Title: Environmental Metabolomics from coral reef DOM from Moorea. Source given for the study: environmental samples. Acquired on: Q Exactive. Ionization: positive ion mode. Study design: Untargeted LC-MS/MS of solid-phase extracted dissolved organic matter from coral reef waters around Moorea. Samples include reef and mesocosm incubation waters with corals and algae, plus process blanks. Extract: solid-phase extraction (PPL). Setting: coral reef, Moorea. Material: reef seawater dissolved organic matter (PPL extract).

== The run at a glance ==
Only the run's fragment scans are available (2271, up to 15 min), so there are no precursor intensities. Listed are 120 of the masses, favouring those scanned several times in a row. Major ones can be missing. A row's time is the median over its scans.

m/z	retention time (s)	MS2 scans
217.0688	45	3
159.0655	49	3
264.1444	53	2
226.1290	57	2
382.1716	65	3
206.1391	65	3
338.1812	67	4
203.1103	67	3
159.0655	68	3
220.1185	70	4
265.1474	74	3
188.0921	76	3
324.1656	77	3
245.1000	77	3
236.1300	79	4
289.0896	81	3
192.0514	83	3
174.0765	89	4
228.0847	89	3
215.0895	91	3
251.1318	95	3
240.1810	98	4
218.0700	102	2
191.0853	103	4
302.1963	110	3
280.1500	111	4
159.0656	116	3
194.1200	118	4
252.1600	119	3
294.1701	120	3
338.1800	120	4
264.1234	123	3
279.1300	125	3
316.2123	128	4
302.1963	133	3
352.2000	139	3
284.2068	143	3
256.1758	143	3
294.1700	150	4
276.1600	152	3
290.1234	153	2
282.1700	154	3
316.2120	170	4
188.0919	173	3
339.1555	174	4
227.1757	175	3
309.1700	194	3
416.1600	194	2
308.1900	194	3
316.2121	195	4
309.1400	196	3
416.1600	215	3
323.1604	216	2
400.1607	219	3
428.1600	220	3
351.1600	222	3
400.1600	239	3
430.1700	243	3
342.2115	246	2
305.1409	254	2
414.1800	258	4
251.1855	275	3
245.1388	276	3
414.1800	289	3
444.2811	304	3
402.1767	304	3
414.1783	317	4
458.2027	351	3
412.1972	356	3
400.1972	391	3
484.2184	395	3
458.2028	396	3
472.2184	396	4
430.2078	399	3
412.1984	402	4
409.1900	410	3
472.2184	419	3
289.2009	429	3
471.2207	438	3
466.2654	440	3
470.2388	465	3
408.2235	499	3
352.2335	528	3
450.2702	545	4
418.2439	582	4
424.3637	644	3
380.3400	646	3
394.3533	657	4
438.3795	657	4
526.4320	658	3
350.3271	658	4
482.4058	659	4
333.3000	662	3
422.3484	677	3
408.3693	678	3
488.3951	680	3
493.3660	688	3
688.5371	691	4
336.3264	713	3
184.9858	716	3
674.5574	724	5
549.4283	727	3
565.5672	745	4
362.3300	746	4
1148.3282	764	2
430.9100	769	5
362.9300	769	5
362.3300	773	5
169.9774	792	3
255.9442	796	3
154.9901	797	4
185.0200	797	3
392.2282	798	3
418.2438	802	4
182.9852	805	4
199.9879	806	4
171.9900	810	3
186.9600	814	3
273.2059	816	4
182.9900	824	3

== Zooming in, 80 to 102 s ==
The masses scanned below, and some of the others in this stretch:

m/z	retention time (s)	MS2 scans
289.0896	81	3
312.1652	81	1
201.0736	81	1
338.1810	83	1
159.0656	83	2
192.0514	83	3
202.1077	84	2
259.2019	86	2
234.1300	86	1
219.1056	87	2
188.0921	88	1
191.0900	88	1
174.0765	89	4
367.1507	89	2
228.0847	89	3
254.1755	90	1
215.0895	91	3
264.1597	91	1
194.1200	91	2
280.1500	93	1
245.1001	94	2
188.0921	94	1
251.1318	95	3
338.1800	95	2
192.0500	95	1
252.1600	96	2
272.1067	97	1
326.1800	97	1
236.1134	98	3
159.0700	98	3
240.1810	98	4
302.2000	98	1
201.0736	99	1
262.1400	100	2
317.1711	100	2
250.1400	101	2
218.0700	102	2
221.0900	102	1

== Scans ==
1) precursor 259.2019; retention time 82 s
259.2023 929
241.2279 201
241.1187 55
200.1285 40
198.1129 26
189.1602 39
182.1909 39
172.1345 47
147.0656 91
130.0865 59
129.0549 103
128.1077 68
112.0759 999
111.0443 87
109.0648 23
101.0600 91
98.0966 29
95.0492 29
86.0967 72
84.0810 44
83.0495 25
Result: Ion formula probably C13H27N2O3+. Estimated probability 0.84.
Annotated peaks:
84.0810 C5H10N+
86.0967 C5H12N+
101.0600 C5H9O2+
111.0443 C6H7O2+
112.0759 C6H10NO+
128.1077 C7H14NO+
129.0549 C6H9O3+
130.0865 C6H12NO2+
200.1285 C10H18NO3+ (C3H9N lost)
259.2023 precursor

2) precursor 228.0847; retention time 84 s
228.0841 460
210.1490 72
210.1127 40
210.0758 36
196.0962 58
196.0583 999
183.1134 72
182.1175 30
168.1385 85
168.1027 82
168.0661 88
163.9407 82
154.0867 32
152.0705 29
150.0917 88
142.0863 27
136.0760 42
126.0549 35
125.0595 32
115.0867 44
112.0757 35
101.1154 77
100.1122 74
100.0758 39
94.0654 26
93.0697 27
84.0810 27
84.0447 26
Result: Likely formula C8H15NO5 ([M+Na]+, ion C8H15NNaO5+). Estimated probability 0.79.
Annotated peaks:
100.1122 C6H14N+
136.0760 C8H10NO+
168.0661 C8H10NO3+
196.0583 C7H11NNaO4+ (CH4O lost)
228.0841 precursor

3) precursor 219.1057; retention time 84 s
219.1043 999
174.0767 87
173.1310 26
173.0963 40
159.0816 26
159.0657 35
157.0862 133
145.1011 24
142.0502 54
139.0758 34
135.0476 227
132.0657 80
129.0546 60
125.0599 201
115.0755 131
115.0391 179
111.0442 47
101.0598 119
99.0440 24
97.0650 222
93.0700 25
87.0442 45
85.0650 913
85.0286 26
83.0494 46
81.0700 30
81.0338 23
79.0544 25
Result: Ion formula probably C10H19O3S+. A better scan would help confirm this. Estimated probability 0.82.
Annotated peaks:
83.0494 C5H7O+
85.0650 C5H9O+
87.0442 C4H7O2+
97.0650 C6H9O+
101.0598 C5H9O2+
111.0442 C6H7O2+
115.0391 C5H7O3+
115.0755 C6H11O2+
125.0599 C7H9O2+
129.0546 C6H9O3+ (C4H10S lost)
135.0476 C5H11O2S+ (C5H8O lost)
157.0862 C8H13O3+ (C2H6S lost)
219.1043 precursor

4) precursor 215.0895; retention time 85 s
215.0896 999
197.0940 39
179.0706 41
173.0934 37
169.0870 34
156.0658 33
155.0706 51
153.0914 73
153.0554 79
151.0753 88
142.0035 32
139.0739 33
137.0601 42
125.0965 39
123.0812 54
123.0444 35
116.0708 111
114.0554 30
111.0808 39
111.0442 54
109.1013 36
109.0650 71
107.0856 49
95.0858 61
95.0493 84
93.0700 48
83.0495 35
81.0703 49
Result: Ion formula probably C8H16NaO5+. Estimated probability 0.64.
Annotated peaks:
81.0703 C6H9+
83.0495 C5H7O+
93.0700 C7H9+
95.0493 C6H7O+
95.0858 C7H11+
107.0856 C8H11+
109.0650 C7H9O+
111.0442 C6H7O2+
111.0808 C7H11O+
123.0444 C7H7O2+
123.0812 C8H11O+
137.0601 C8H9O2+
139.0739 C6H12NaO2+ (C2H4O3 lost)
155.0706 C8H11O3+
215.0896 precursor

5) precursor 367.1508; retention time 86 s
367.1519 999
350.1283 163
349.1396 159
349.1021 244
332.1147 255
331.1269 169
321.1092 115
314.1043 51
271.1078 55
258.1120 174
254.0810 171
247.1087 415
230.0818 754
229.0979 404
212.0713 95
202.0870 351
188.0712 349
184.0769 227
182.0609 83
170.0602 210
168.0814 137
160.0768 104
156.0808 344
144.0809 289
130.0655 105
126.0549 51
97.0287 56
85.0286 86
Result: Mass differences fit H2O to 349.1396, H2O + NH3 to 332.1147, C2H6O to 321.1092. Tentative formulas, best first: C17H23N2O7+ 0.70. Top candidate: [M+H]+ of C17H22N2O7. Under C17H23N2O7+: fragments: 349.1396 C17H21N2O6+, 321.1092 C15H17N2O6+, 271.1078 C15H15N2O3+, 258.1120 C15H16NO3+, 254.0810 C15H12NO3+, 247.1087 C13H15N2O3+, 230.0818 C13H12NO3+, 229.0979 C13H13N2O2+, 202.0870 C12H12NO2+, 188.0712 C11H10NO2+, 182.0609 C12H8NO+, 170.0602 C11H8NO+, 168.0814 C12H10N+, 160.0768 C10H10NO+, 156.0808 C11H10N+, 144.0809 C10H10N+, 130.0655 C9H8N+, 126.0549 C6H8NO2+, 97.0287 C5H5O2+, 85.0286 C4H5O2+. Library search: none.

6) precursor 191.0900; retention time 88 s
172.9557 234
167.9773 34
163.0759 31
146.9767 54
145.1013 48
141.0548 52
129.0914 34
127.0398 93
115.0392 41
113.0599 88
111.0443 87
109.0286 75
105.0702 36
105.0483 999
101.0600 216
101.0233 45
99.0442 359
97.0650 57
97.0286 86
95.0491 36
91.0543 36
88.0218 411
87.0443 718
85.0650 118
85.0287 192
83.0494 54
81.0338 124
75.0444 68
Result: By mass alone: 113.0599 C6H9O2+, 101.0600 C5H9O2+, 99.0442 C5H7O2+, 97.0650 C6H9O+, 87.0443 C4H7O2+, 85.0650 C5H9O+, 85.0287 C4H5O2+, 83.0494 C5H7O+, 75.0444 C3H7O2+. No formula scored well. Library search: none.

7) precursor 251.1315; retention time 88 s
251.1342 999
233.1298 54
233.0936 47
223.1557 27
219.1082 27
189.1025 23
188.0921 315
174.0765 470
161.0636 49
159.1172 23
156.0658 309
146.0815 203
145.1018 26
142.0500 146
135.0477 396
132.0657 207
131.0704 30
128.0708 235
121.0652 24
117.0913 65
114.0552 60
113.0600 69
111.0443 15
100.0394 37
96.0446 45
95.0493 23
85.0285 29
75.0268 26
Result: By mass alone: 145.1018 C11H13+, 131.0704 C6H11O3+, 117.0913 C6H13O2+. No formula scored well. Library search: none.

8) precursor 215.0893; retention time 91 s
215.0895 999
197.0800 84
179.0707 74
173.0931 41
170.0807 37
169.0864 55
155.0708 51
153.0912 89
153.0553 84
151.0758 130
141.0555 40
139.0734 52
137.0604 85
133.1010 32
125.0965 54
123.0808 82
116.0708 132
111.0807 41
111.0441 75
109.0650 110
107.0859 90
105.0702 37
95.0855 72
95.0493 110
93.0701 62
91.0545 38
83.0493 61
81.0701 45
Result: Ion formula probably C8H16NaO5+. Estimated probability 0.64.
Annotated peaks:
81.0701 C6H9+
83.0493 C5H7O+
91.0545 C7H7+
93.0701 C7H9+
95.0493 C6H7O+
95.0855 C7H11+
105.0702 C8H9+
107.0859 C8H11+
109.0650 C7H9O+
111.0441 C6H7O2+
111.0807 C7H11O+
123.0808 C8H11O+
137.0604 C8H9O2+
139.0734 C6H12NaO2+ (C2H4O3 lost)
141.0555 C7H9O3+
155.0708 C8H11O3+
215.0895 precursor

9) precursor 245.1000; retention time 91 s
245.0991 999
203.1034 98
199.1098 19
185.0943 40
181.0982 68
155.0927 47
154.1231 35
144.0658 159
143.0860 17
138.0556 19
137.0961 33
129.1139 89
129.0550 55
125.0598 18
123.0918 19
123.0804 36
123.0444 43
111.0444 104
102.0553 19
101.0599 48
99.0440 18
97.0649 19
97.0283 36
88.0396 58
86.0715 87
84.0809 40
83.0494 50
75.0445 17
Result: By mass alone: 155.0927 C6H11N4O+, 143.0860 C11H11+, 138.0556 C7H8NO2+, 137.0961 C9H13O+, 123.0918 C7H11N2+, 123.0804 C8H11O+, 102.0553 C4H8NO2+, 101.0599 C5H9O2+, 99.0440 C5H7O2+, 97.0283 C5H5O2+, 88.0396 C3H6NO2+, 86.0715 C3H8N3+, 84.0809 C5H10N+, 83.0494 C5H7O+, 75.0445 C3H7O2+. Commonly read as 84.0809 (lysine or pipecolate immonium), though other structures fit. No formula scored well. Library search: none.

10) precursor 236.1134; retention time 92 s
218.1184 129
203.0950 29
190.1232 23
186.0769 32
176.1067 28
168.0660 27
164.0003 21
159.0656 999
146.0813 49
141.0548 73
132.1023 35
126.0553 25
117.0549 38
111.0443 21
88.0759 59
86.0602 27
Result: [M+NH4]+ of C9H14O6, probably triacetin, CC(=O)OCC(COC(C)=O)OC(C)=O. Estimated probability 0.79.
Annotated peaks:
141.0548 C7H9O3+
159.0656 C7H11O4+ (C2H7NO2 lost)
Chance of each structure for C9H14O6 [M+NH4]+:
0.79 triacetin, CC(=O)OCC(COC(C)=O)OC(C)=O
0.04 1,1-diacetyloxypropan-2-yl acetate, CC(=O)OC(C)C(OC(C)=O)OC(C)=O
0.17 not listed

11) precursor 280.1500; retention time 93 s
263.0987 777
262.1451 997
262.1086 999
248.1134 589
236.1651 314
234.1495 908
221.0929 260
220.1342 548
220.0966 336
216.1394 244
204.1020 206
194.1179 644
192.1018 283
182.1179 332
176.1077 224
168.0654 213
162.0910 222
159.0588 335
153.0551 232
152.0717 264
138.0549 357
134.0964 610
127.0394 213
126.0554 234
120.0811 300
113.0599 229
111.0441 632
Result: By mass alone: 120.0811 C8H10N+, 113.0599 C6H9O2+, 111.0441 C6H7O2+. Commonly read as 120.0811 (phenylalanine immonium), though other structures fit. No formula scored well. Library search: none.

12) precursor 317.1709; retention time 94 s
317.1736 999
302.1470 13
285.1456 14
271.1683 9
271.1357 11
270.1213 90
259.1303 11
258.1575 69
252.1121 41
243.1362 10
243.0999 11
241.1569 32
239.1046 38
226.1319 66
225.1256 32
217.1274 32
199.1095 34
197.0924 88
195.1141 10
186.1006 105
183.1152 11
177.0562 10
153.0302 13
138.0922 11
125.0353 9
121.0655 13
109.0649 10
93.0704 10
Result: Mass differences fit CH4O to 285.1456. Tentative formulas, best first: C14H25N2O6+ 0.58. Top candidate: [M+H]+ of C14H24N2O6. Under C14H25N2O6+: assigned product ions: 285.1456 C13H21N2O5+, 197.0924 C9H13N2O3+, 153.0302 C6H5N2O3+, 138.0922 C8H12NO+, 125.0353 C5H5N2O2+, 121.0655 C8H9O+, 109.0649 C7H9O+, 93.0704 C7H9+. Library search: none.

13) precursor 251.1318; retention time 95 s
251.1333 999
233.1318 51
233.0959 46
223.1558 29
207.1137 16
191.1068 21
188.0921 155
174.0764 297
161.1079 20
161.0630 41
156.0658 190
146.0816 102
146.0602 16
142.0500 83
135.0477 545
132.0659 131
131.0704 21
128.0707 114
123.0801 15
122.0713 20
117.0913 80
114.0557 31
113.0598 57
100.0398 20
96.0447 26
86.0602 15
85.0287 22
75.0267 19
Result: By mass alone: 117.0913 C6H13O2+. No formula scored well. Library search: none.

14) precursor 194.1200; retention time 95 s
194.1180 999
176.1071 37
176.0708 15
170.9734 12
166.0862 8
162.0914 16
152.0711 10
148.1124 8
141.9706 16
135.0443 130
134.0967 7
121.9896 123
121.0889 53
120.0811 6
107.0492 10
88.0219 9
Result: Likely formula C11H15NO2 ([M+H]+, ion C11H16NO2+). Estimated probability 0.90.
Annotated peaks:
107.0492 C7H7O+ (C4H9NO lost)
120.0811 C8H10N+ (C3H6O2 lost)
121.0889 C8H11N+•
134.0967 C9H12N+ (C2H4O2 lost)
135.0443 C8H7O2+ (C3H9N lost)
148.1124 C10H14N+ (CH2O2 lost)
152.0711 C8H10NO2+ (C3H6 lost)
162.0914 C10H12NO+ (CH4O lost)
166.0862 C9H12NO2+ (C2H4 lost)
176.1071 C11H14NO+ (H2O lost)
194.1180 precursor

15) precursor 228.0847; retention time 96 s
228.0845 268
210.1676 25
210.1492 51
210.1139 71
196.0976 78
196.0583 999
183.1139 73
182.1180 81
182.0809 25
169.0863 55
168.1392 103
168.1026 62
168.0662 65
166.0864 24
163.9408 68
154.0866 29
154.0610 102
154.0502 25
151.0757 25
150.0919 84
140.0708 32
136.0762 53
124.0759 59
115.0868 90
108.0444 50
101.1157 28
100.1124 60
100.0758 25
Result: Likely formula C8H15NO5 ([M+Na]+, ion C8H15NNaO5+). Estimated probability 0.80.
Annotated peaks:
100.1124 C6H14N+
108.0444 C6H6NO+
124.0759 C7H10NO+
136.0762 C8H10NO+
168.0662 C8H10NO3+
196.0583 C7H11NNaO4+ (CH4O lost)
228.0845 precursor

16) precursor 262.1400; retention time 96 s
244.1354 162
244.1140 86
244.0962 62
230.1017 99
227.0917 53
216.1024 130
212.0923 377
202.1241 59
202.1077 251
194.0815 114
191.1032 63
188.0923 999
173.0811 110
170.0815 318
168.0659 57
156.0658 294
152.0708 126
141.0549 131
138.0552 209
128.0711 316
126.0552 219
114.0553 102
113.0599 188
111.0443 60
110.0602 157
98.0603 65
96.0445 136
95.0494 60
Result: Tentative formulas, best first: C10H20N3O5+ 0.56. Top candidate: [M+H]+ of C10H19N3O5. Under C10H20N3O5+: fragments: 202.1077 C9H16NO4+, 191.1032 C7H15N2O4+, 188.0923 C8H14NO4+, 173.0811 C8H13O4+, 170.0815 C8H12NO3+, 168.0659 C8H10NO3+, 156.0658 C7H10NO3+, 152.0708 C8H10NO2+, 141.0549 C7H9O3+, 138.0552 C7H8NO2+, 128.0711 C6H10NO2+, 126.0552 C6H8NO2+, 114.0553 C5H8NO2+, 113.0599 C6H9O2+, 111.0443 C6H7O2+, 110.0602 C6H8NO+, 98.0603 C5H8NO+, 96.0445 C5H6NO+, 95.0494 C6H7O+. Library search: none.

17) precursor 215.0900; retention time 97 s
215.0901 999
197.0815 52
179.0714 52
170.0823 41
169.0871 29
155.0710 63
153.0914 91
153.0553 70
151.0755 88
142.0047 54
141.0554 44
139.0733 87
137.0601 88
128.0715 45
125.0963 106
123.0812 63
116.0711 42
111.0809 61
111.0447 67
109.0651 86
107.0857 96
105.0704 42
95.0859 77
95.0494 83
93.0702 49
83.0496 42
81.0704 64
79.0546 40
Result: Ion formula probably C8H16NaO5+. A better scan would help confirm this. Estimated probability 0.66.
Annotated peaks:
79.0546 C6H7+
81.0704 C6H9+
83.0496 C5H7O+
93.0702 C7H9+
95.0494 C6H7O+
95.0859 C7H11+
105.0704 C8H9+
107.0857 C8H11+
109.0651 C7H9O+
111.0447 C6H7O2+
111.0809 C7H11O+
123.0812 C8H11O+
137.0601 C8H9O2+
139.0733 C6H12NaO2+ (C2H4O3 lost)
141.0554 C7H9O3+
155.0710 C8H11O3+
215.0901 precursor

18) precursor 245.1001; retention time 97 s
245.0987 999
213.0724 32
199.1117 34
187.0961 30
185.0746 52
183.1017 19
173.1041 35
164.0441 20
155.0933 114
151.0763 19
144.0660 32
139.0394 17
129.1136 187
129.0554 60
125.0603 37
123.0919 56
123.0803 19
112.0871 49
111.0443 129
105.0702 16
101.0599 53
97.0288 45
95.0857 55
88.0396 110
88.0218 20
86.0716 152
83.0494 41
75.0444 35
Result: Ion formula C9H18NaO6+; adduct and structure open. A better scan would help confirm this.

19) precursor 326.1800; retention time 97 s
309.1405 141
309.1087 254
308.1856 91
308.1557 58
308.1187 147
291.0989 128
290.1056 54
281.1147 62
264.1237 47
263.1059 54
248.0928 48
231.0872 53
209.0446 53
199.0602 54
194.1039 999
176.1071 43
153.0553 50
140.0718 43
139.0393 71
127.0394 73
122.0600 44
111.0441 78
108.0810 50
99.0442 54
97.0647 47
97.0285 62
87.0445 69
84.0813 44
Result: By mass alone: 139.0393 C7H7O3+, 127.0394 C6H7O3+, 111.0441 C6H7O2+, 108.0810 C7H10N+, 99.0442 C5H7O2+, 97.0285 C5H5O2+, 87.0445 C4H7O2+. No formula scored well. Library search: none.

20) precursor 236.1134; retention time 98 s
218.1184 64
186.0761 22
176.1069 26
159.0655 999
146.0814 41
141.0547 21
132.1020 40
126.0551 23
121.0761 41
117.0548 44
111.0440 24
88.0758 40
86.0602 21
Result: [M+NH4]+ of C9H14O6, probably triacetin, CC(=O)OCC(COC(C)=O)OC(C)=O. Estimated probability 0.79.
Annotated peaks:
117.0548 C5H9O3+
159.0655 C7H11O4+ (C2H7NO2 lost)
Chance of each structure for C9H14O6 [M+NH4]+:
0.79 triacetin, CC(=O)OCC(COC(C)=O)OC(C)=O
0.04 1,1-diacetyloxypropan-2-yl acetate, CC(=O)OC(C)C(OC(C)=O)OC(C)=O
0.17 not listed

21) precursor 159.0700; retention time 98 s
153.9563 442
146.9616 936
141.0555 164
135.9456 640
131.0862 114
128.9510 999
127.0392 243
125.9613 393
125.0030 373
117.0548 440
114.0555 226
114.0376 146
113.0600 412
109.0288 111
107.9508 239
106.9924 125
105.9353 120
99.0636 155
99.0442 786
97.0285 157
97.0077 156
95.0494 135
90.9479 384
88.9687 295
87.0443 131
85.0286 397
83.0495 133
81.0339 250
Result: Likely inorganic or metal-containing ion. A better scan would help confirm this. Estimated probability 0.78.

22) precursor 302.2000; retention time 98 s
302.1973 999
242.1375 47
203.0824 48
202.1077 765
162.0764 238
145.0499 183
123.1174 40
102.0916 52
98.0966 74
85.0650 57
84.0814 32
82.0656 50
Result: By mass alone: 123.1174 C9H15+, 102.0916 C5H12NO+, 98.0966 C6H12N+, 85.0650 C5H9O+, 82.0656 C5H8N+. No formula scored well. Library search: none.

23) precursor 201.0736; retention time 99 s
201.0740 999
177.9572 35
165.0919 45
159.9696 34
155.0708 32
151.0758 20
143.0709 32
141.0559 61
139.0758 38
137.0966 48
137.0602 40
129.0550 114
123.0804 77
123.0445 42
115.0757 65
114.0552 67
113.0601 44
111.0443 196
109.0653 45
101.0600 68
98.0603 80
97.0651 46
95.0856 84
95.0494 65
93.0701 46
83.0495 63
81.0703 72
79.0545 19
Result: Ion formula probably C7H14NaO5+. Estimated probability 0.88.
Annotated peaks:
79.0545 C6H7+
81.0703 C6H9+
83.0495 C5H7O+
93.0701 C7H9+
95.0494 C6H7O+
97.0651 C6H9O+
101.0600 C5H9O2+
109.0653 C7H9O+
111.0443 C6H7O2+
113.0601 C6H9O2+
115.0757 C6H11O2+ (CH3NaO3 lost)
123.0445 C7H7O2+
129.0550 C6H9O3+
143.0709 C7H11O3+
201.0740 precursor

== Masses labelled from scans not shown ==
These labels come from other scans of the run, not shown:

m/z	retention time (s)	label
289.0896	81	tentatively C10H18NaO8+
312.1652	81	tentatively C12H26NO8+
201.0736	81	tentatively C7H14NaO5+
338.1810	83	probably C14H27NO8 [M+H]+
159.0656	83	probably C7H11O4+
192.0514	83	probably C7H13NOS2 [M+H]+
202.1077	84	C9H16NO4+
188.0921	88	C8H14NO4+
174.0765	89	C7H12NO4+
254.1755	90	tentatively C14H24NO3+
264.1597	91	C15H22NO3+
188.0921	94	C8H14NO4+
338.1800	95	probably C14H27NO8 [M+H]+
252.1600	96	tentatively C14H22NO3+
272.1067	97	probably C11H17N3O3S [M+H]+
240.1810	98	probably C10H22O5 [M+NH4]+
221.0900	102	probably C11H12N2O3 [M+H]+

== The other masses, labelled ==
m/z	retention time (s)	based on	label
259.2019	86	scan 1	tentatively C13H27N2O3+
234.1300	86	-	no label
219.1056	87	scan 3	tentatively C10H19O3S+
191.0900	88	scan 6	no label
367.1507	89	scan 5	no label
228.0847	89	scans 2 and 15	probably C8H15NO5 [M+Na]+
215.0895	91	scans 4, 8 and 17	tentatively C8H16NaO5+
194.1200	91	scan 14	probably C11H15NO2 [M+H]+
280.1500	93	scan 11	no label
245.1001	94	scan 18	probably C9H18NaO6+
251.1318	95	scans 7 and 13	no label
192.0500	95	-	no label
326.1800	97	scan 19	no label
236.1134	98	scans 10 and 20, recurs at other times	likely triacetin, C9H14O6 [M+NH4]+ (perhaps background, or a peak's tail)
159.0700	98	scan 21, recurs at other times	probably an inorganic or metal-containing ion (perhaps background, or a peak's tail)
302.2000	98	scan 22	no label
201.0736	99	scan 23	tentatively C7H14NaO5+
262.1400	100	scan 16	no label
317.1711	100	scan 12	no label
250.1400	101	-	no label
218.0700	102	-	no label